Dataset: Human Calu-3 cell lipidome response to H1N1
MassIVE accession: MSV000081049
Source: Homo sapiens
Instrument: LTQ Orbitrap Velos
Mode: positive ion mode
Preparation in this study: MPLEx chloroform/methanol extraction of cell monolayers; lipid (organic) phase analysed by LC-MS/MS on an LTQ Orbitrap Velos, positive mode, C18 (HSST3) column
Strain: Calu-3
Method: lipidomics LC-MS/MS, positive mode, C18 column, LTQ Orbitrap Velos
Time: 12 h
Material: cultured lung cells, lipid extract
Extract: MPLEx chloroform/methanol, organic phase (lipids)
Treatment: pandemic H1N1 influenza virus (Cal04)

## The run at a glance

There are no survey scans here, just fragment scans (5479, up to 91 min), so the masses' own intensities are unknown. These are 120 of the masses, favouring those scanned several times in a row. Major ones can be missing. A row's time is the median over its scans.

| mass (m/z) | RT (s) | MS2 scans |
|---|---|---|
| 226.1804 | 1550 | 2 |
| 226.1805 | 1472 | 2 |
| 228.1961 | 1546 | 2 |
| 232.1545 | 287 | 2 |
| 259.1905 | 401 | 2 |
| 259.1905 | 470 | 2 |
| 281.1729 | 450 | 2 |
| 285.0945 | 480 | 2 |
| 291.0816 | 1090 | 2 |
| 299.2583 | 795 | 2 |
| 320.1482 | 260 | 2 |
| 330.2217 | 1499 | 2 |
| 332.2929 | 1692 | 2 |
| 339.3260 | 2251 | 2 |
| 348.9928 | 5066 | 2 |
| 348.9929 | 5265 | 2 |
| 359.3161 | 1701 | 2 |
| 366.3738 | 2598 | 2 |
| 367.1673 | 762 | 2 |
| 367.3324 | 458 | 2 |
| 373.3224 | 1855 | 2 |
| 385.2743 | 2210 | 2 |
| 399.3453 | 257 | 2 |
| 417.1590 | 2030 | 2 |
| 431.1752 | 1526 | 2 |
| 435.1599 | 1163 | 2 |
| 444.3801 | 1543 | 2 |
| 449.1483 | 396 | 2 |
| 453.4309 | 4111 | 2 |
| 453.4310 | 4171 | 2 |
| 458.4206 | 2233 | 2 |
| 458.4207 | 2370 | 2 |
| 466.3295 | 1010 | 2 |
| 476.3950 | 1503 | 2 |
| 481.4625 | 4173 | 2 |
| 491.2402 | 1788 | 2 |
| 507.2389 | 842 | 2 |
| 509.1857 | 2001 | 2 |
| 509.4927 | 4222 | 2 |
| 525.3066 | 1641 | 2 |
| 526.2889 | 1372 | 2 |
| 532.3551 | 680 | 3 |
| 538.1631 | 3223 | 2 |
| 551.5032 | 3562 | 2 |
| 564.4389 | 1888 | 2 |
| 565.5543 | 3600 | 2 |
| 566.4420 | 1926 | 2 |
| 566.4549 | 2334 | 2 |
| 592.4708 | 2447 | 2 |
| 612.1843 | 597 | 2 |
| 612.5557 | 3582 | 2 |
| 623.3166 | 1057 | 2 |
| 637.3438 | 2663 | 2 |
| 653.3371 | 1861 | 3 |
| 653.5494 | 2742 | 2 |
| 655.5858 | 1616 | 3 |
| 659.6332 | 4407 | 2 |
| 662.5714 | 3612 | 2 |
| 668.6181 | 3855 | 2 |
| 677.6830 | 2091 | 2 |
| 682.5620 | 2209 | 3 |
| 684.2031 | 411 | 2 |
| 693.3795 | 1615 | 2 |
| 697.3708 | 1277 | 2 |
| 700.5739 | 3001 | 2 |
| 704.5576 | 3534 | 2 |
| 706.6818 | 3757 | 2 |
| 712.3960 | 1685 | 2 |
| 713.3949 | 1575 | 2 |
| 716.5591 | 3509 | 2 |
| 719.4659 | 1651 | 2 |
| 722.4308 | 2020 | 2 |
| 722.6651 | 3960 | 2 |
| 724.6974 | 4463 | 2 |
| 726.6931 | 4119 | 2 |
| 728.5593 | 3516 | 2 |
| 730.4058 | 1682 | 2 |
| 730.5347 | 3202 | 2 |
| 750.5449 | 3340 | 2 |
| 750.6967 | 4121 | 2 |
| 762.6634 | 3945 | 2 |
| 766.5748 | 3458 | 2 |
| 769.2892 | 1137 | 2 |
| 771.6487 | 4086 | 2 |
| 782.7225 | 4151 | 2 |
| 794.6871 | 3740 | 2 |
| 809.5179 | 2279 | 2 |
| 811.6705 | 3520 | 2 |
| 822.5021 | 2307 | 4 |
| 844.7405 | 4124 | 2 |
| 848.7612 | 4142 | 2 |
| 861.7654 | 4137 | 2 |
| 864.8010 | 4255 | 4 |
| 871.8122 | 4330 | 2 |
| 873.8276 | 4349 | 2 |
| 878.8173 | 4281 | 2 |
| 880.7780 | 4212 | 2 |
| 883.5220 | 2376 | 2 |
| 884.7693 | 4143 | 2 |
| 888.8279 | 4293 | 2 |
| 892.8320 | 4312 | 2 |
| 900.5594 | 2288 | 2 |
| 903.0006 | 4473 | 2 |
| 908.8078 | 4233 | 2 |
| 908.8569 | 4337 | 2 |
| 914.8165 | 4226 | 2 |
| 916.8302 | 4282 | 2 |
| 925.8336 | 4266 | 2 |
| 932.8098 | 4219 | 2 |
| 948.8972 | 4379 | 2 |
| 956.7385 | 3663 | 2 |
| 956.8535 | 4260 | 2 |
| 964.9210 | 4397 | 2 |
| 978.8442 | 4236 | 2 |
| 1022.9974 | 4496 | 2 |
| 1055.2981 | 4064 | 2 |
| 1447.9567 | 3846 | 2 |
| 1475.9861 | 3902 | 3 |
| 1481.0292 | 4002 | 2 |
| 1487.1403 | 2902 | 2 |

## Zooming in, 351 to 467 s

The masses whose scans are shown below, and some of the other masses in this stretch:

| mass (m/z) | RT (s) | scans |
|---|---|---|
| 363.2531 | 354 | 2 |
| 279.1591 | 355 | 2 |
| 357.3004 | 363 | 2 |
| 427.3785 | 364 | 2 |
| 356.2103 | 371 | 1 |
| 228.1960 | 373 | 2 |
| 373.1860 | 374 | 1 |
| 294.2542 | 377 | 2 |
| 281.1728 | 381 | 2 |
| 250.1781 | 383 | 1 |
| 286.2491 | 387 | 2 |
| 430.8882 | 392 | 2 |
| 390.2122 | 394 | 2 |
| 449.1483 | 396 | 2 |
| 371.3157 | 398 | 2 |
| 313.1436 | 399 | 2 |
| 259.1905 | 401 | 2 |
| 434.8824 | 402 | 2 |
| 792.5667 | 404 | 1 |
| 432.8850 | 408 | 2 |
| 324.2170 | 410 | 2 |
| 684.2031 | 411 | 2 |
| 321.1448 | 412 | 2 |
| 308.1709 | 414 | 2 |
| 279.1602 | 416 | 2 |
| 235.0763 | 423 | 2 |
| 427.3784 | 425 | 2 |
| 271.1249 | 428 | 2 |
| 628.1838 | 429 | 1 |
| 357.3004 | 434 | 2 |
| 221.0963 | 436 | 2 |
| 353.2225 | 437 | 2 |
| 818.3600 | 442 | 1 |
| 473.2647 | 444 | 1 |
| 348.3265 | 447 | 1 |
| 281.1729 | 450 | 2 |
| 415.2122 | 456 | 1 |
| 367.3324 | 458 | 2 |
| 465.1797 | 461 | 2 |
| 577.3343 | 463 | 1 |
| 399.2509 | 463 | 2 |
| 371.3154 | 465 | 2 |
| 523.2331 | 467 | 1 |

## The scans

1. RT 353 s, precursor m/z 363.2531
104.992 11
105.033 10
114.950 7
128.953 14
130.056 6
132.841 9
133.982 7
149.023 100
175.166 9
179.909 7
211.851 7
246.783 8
Tentatively Diheptyl phthalate, CCCCCCCOC(=O)c1ccccc1C(=O)OCCCCCCC or a related isomer (C22H34O4, [M+H]+). Confidence 0.55. Likely class: Benzene and substituted derivatives.
Candidates for C22H34O4 [M+H]+, with the chance of each:
- Diheptyl phthalate, CCCCCCCOC(=O)c1ccccc1C(=O)OCCCCCCC, p=9%
- Diisoheptyl phthalate, CC(C)CCCCOC(=O)c1ccccc1C(=O)OCCCCC(C)C, p=6%
- not listed, p=85%
Peak assignments:
- m/z 105.033 C7H5O+
- m/z 149.023 C8H5O3+

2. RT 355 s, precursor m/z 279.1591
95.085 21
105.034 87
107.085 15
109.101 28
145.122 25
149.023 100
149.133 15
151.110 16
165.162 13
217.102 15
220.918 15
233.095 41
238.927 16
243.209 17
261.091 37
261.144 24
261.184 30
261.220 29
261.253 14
Likely formula C16H22O4 ([M+H]+, ion C16H23O4+). Confidence 0.82. Likely class: Benzene and substituted derivatives.
Peak assignments:
- m/z 95.085 C7H11+
- m/z 105.034 C7H5O+
- m/z 107.085 C8H11+
- m/z 109.101 C8H13+
- m/z 145.122 C8H17O2+
- m/z 149.023 C8H5O3+
- m/z 149.133 C11H17+

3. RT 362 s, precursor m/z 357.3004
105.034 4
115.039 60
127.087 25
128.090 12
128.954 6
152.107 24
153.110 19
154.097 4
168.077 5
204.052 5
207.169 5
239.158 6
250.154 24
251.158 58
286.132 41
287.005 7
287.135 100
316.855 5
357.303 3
Likely formula C21H40O4 ([M+H]+, ion C21H41O4+). Much of the strong signal is not assigned to this ion.

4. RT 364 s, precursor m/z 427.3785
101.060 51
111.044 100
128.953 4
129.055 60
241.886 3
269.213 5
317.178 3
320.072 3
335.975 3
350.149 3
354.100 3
Likely formula C26H50O4 ([M+H]+, ion C26H51O4+). Confidence 0.99. Likely class: Fatty Acyls.
Candidates for C26H50O4 [M+H]+, with the chance of each:
- bis(8-methylnonyl) hexanedioate, CC(C)CCCCCCCOC(=O)CCCCC(=O)OCCCCCCCC(C)C, p=21%
- didecyl hexanedioate, CCCCCCCCCCOC(=O)CCCCC(=O)OCCCCCCCCCC, p=8%
- bis(5-methyl-2-propan-2-ylhexyl) hexanedioate, CC(C)CCC(COC(=O)CCCCC(=O)OCC(CCC(C)C)C(C)C)C(C)C, p=3%
- not listed, p=68%
Peak assignments:
- m/z 101.060 C5H9O2+
- m/z 111.044 C6H7O2+
- m/z 129.055 C6H9O3+
- m/z 269.213 C16H29O3+

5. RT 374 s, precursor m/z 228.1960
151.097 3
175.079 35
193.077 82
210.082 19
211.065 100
Composition C13H26NO2+; not identified further. Much of the strong signal is not assigned to this ion.

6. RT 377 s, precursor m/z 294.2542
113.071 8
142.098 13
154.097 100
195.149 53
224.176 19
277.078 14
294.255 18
Ion formula probably C17H32N3O+. Confidence 0.50.
Peak assignments:
- m/z 113.071 C5H9N2O+
- m/z 142.098 C6H12N3O+
- m/z 154.097 C7H12N3O+
- m/z 195.149 C11H19N2O+ (C6H13N lost)
- m/z 224.176 C12H22N3O+ (C5H10 lost)
- m/z 294.255 C17H32N3O+ (precursor)

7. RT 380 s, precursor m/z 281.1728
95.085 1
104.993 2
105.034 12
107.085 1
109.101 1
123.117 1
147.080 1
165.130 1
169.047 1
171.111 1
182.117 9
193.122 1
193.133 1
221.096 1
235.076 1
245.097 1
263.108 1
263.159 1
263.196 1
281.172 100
Ion formula probably C14H26NaO4+. This spectrum alone may not be enough to confirm it. Confidence 0.61.
Peak assignments:
- m/z 95.085 C7H11+
- m/z 105.034 C7H5O+
- m/z 107.085 C8H11+
- m/z 109.101 C8H13+
- m/z 123.117 C9H15+
- m/z 147.080 C10H11O+
- m/z 169.047 C6H10NaO4+
- m/z 193.122 C12H17O2+
- m/z 281.172 C14H26NaO4+ (precursor)

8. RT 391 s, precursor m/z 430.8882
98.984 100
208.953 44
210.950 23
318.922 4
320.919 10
Reads as inorganic or metal-containing ion. Confidence 0.80.

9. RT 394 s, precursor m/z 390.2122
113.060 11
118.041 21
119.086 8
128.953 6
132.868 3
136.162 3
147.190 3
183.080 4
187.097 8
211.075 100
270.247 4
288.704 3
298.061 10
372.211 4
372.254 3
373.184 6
Low-mass fragments fit 119.086 C9H11+, 113.060 C6H9O2+. Formula: undetermined. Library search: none.

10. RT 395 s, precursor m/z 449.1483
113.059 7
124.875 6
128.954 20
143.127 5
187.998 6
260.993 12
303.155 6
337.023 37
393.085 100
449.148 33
Ion formula probably C19H31O8P2+. A better scan would help confirm this. Confidence 0.58.
Candidates for C19H30O8P2 [M+H]+, with the chance of each:
- CC(C)(C)c1ccc(OP2(=O)OCC3(COP(=O)(O)OC3)CO2)c(C(C)(C)C)c1, p=28%
- not listed, p=72%
Peak assignments:
- m/z 260.993 C5H11O8P2+
- m/z 337.023 C11H15O8P2+
- m/z 393.085 C15H23O8P2+ (C4H8 lost)
- m/z 449.148 C19H31O8P2+ (precursor)

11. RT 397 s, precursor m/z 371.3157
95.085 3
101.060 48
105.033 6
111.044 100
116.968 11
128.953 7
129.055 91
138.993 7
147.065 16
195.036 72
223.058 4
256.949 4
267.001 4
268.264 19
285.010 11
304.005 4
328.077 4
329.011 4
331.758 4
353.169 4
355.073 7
Tentatively Di(2-ethylhexyl) adipate, CCCCC(CC)COC(=O)CCCCC(=O)OCC(CC)CCCC or a related isomer (C22H42O4, [M+H]+). Confidence 0.69. Likely class: Fatty Acyls.
Candidates for C22H42O4 [M+H]+, with the chance of each:
- Di(2-ethylhexyl) adipate, CCCCC(CC)COC(=O)CCCCC(=O)OCC(CC)CCCC, p=39%
- Dioctyl adipate, CCCCCCCCOC(=O)CCCCC(=O)OCCCCCCCC, p=5%
- not listed, p=56%
Peak assignments:
- m/z 101.060 C5H9O2+
- m/z 105.033 C7H5O+
- m/z 111.044 C6H7O2+
- m/z 129.055 C6H9O3+
- m/z 147.065 C6H11O4+

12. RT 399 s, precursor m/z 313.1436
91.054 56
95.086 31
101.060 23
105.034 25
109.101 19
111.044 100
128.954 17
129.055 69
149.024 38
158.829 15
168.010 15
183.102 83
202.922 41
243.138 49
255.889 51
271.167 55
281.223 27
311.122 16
Likely formula C19H20O4 ([M+H]+, ion C19H21O4+). Confidence 0.84.
Peak assignments:
- m/z 91.054 C7H7+
- m/z 95.086 C7H11+
- m/z 101.060 C5H9O2+
- m/z 105.034 C7H5O+
- m/z 109.101 C8H13+
- m/z 111.044 C6H7O2+
- m/z 129.055 C6H9O3+
- m/z 149.024 C8H5O3+
- m/z 183.102 C10H15O3+
- m/z 243.138 C16H19O2+ (C3H2O2 lost)

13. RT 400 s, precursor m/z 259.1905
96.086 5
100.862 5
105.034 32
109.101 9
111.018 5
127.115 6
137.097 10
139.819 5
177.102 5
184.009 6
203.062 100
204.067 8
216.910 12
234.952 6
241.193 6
Ion formula probably C14H27O4+. A better scan would help confirm this.

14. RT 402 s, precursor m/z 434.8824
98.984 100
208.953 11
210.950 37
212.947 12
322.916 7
Reads as inorganic or metal-containing ion. Confidence 0.80.

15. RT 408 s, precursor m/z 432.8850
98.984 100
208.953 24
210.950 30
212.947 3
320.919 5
Reads as inorganic or metal-containing ion. Confidence 0.80.

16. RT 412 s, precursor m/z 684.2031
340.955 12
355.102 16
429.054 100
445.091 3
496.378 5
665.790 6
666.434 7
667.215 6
Reads as siloxane background ion. A better scan would help confirm this. Confidence 0.93.

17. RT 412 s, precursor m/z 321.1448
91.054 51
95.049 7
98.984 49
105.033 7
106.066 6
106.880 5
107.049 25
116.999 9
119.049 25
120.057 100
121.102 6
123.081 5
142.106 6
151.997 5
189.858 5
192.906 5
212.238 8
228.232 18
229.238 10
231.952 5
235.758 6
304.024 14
Low-mass fragments fit 121.102 C9H13+, 107.049 C7H7O+, 106.066 C7H8N+, 91.054 C7H7+. Commonly read as 91.054 (benzyl or tropylium), though other structures fit. Formula: undetermined. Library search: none.

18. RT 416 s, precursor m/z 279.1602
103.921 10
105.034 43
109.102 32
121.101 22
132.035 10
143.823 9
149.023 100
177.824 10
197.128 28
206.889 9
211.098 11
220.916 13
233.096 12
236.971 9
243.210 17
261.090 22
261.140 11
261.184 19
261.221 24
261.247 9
Likely formula C16H22O4 ([M+H]+, ion C16H23O4+). Confidence 0.76. Likely class: Benzene and substituted derivatives. A better scan would help confirm this.
Peak assignments:
- m/z 105.034 C7H5O+
- m/z 109.102 C8H13+
- m/z 121.101 C9H13+
- m/z 149.023 C8H5O3+
- m/z 211.098 C11H15O4+ (C5H8 lost)

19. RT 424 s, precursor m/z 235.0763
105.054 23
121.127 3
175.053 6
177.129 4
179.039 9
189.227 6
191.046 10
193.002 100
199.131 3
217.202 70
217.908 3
Ion formula probably C16H11O2+. A better scan would help confirm this. Much of the strong signal is not assigned to this ion.

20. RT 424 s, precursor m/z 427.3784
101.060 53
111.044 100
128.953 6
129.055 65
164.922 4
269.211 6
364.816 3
Likely formula C26H50O4 ([M+H]+, ion C26H51O4+). Confidence 0.99. Likely class: Fatty Acyls.
Candidates for C26H50O4 [M+H]+, with the chance of each:
- bis(8-methylnonyl) hexanedioate, CC(C)CCCCCCCOC(=O)CCCCC(=O)OCCCCCCCC(C)C, p=21%
- didecyl hexanedioate, CCCCCCCCCCOC(=O)CCCCC(=O)OCCCCCCCCCC, p=8%
- bis(5-methyl-2-propan-2-ylhexyl) hexanedioate, CC(C)CCC(COC(=O)CCCCC(=O)OCC(CCC(C)C)C(C)C)C(C)C, p=3%
- not listed, p=68%
Peak assignments:
- m/z 101.060 C5H9O2+
- m/z 111.044 C6H7O2+
- m/z 129.055 C6H9O3+
- m/z 269.211 C16H29O3+

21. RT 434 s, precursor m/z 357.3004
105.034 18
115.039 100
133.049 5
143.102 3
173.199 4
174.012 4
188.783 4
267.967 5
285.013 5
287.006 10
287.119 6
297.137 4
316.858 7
Likely formula C21H40O4 ([M+H]+, ion C21H41O4+). Confidence 0.90. Likely class: Fatty Acyls. A better scan would help confirm this.
Peak assignments:
- m/z 105.034 C7H5O+
- m/z 115.039 C5H7O3+
- m/z 133.049 C5H9O4+

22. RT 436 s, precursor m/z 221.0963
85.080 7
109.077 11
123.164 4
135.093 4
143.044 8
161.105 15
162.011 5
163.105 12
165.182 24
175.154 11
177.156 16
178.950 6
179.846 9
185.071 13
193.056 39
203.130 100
Composition C16H13O+; not identified further. A better scan would help confirm this. Much of the strong signal is not assigned to this ion.

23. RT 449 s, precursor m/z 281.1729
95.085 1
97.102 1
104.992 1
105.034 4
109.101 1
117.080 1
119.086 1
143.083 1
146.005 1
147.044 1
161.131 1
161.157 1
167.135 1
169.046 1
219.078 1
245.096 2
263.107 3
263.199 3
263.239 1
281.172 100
Low-mass fragments fit 119.086 C9H11+, 109.101 C8H13+, 97.102 C7H13+, 95.085 C7H11+. Formula: undetermined. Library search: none.

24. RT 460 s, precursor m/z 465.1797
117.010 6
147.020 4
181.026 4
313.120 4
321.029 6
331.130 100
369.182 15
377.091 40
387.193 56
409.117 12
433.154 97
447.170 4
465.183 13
Mass differences fit CH4O to 433.154, C4H8 to 409.117. Formula: undetermined. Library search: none.

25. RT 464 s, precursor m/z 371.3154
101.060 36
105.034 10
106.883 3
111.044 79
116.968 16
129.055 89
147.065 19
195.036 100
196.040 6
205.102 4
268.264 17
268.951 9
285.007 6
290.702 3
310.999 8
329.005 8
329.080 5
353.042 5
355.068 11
Composition C22H43O4+; not identified further. Confidence 0.98. Likely class: Fatty Acyls.
Peak assignments:
- m/z 101.060 C5H9O2+
- m/z 105.034 C7H5O+
- m/z 111.044 C6H7O2+
- m/z 129.055 C6H9O3+
- m/z 147.065 C6H11O4+

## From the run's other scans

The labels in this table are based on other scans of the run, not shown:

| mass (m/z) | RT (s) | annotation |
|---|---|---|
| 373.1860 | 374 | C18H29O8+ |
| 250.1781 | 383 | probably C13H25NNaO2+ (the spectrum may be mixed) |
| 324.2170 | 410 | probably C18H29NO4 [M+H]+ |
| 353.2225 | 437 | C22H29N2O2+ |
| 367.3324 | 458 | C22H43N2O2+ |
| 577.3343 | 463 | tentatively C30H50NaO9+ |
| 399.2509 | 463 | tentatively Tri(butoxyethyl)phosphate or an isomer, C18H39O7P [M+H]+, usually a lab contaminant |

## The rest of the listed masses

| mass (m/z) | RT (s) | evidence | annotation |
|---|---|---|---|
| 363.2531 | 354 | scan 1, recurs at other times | tentatively Diheptyl phthalate or an isomer, C22H34O4 [M+H]+, usually a lab contaminant (perhaps background, or a peak's tail) |
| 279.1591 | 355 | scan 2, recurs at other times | probably C16H22O4 [M+H]+ (perhaps background, or a peak's tail) |
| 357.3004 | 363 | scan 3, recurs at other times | probably C21H40O4 [M+H]+ (the spectrum may be mixed) (perhaps background, or a peak's tail) |
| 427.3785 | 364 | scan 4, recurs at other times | probably C26H50O4 [M+H]+ (perhaps background, or a peak's tail) |
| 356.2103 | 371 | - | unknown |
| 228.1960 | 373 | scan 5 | probably C13H26NO2+ (the spectrum may be mixed) |
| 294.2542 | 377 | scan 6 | tentatively C17H32N3O+ |
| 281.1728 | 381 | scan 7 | tentatively C14H26NaO4+ |
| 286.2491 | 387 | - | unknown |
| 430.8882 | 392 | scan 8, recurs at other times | probably an inorganic or metal-containing ion (perhaps background, or a peak's tail) |
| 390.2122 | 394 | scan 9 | unknown |
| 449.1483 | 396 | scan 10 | tentatively C19H31O8P2+ |
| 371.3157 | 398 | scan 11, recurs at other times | tentatively Di(2-ethylhexyl) adipate or an isomer, C22H42O4 [M+H]+, usually a lab contaminant (perhaps background, or a peak's tail) |
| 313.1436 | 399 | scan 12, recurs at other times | probably C19H20O4 [M+H]+ (perhaps background, or a peak's tail) |
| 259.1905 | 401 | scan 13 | tentatively C14H27O4+ |
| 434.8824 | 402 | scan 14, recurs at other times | probably an inorganic or metal-containing ion (perhaps background, or a peak's tail) |
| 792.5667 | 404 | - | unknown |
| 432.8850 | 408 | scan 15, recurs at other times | probably an inorganic or metal-containing ion (perhaps background, or a peak's tail) |
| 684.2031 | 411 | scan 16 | probably a siloxane background ion |
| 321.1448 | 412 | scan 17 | unknown |
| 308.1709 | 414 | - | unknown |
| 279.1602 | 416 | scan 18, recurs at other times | probably C16H22O4 [M+H]+ (perhaps background, or a peak's tail) |
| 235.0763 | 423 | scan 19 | tentatively C16H11O2+ (the spectrum may be mixed) |
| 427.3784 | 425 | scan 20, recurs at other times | probably C26H50O4 [M+H]+ (perhaps background, or a peak's tail) |
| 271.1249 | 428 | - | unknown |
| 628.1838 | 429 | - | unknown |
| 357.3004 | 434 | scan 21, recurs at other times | probably C21H40O4 [M+H]+ (perhaps background, or a peak's tail) |
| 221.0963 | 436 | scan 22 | probably C16H13O+ (the spectrum may be mixed) |
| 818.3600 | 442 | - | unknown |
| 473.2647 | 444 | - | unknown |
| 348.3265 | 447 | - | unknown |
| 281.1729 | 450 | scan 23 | unknown |
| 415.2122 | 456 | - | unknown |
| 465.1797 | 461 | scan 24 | unknown |
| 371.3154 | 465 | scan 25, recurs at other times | C22H43O4+ (perhaps background, or a peak's tail) |
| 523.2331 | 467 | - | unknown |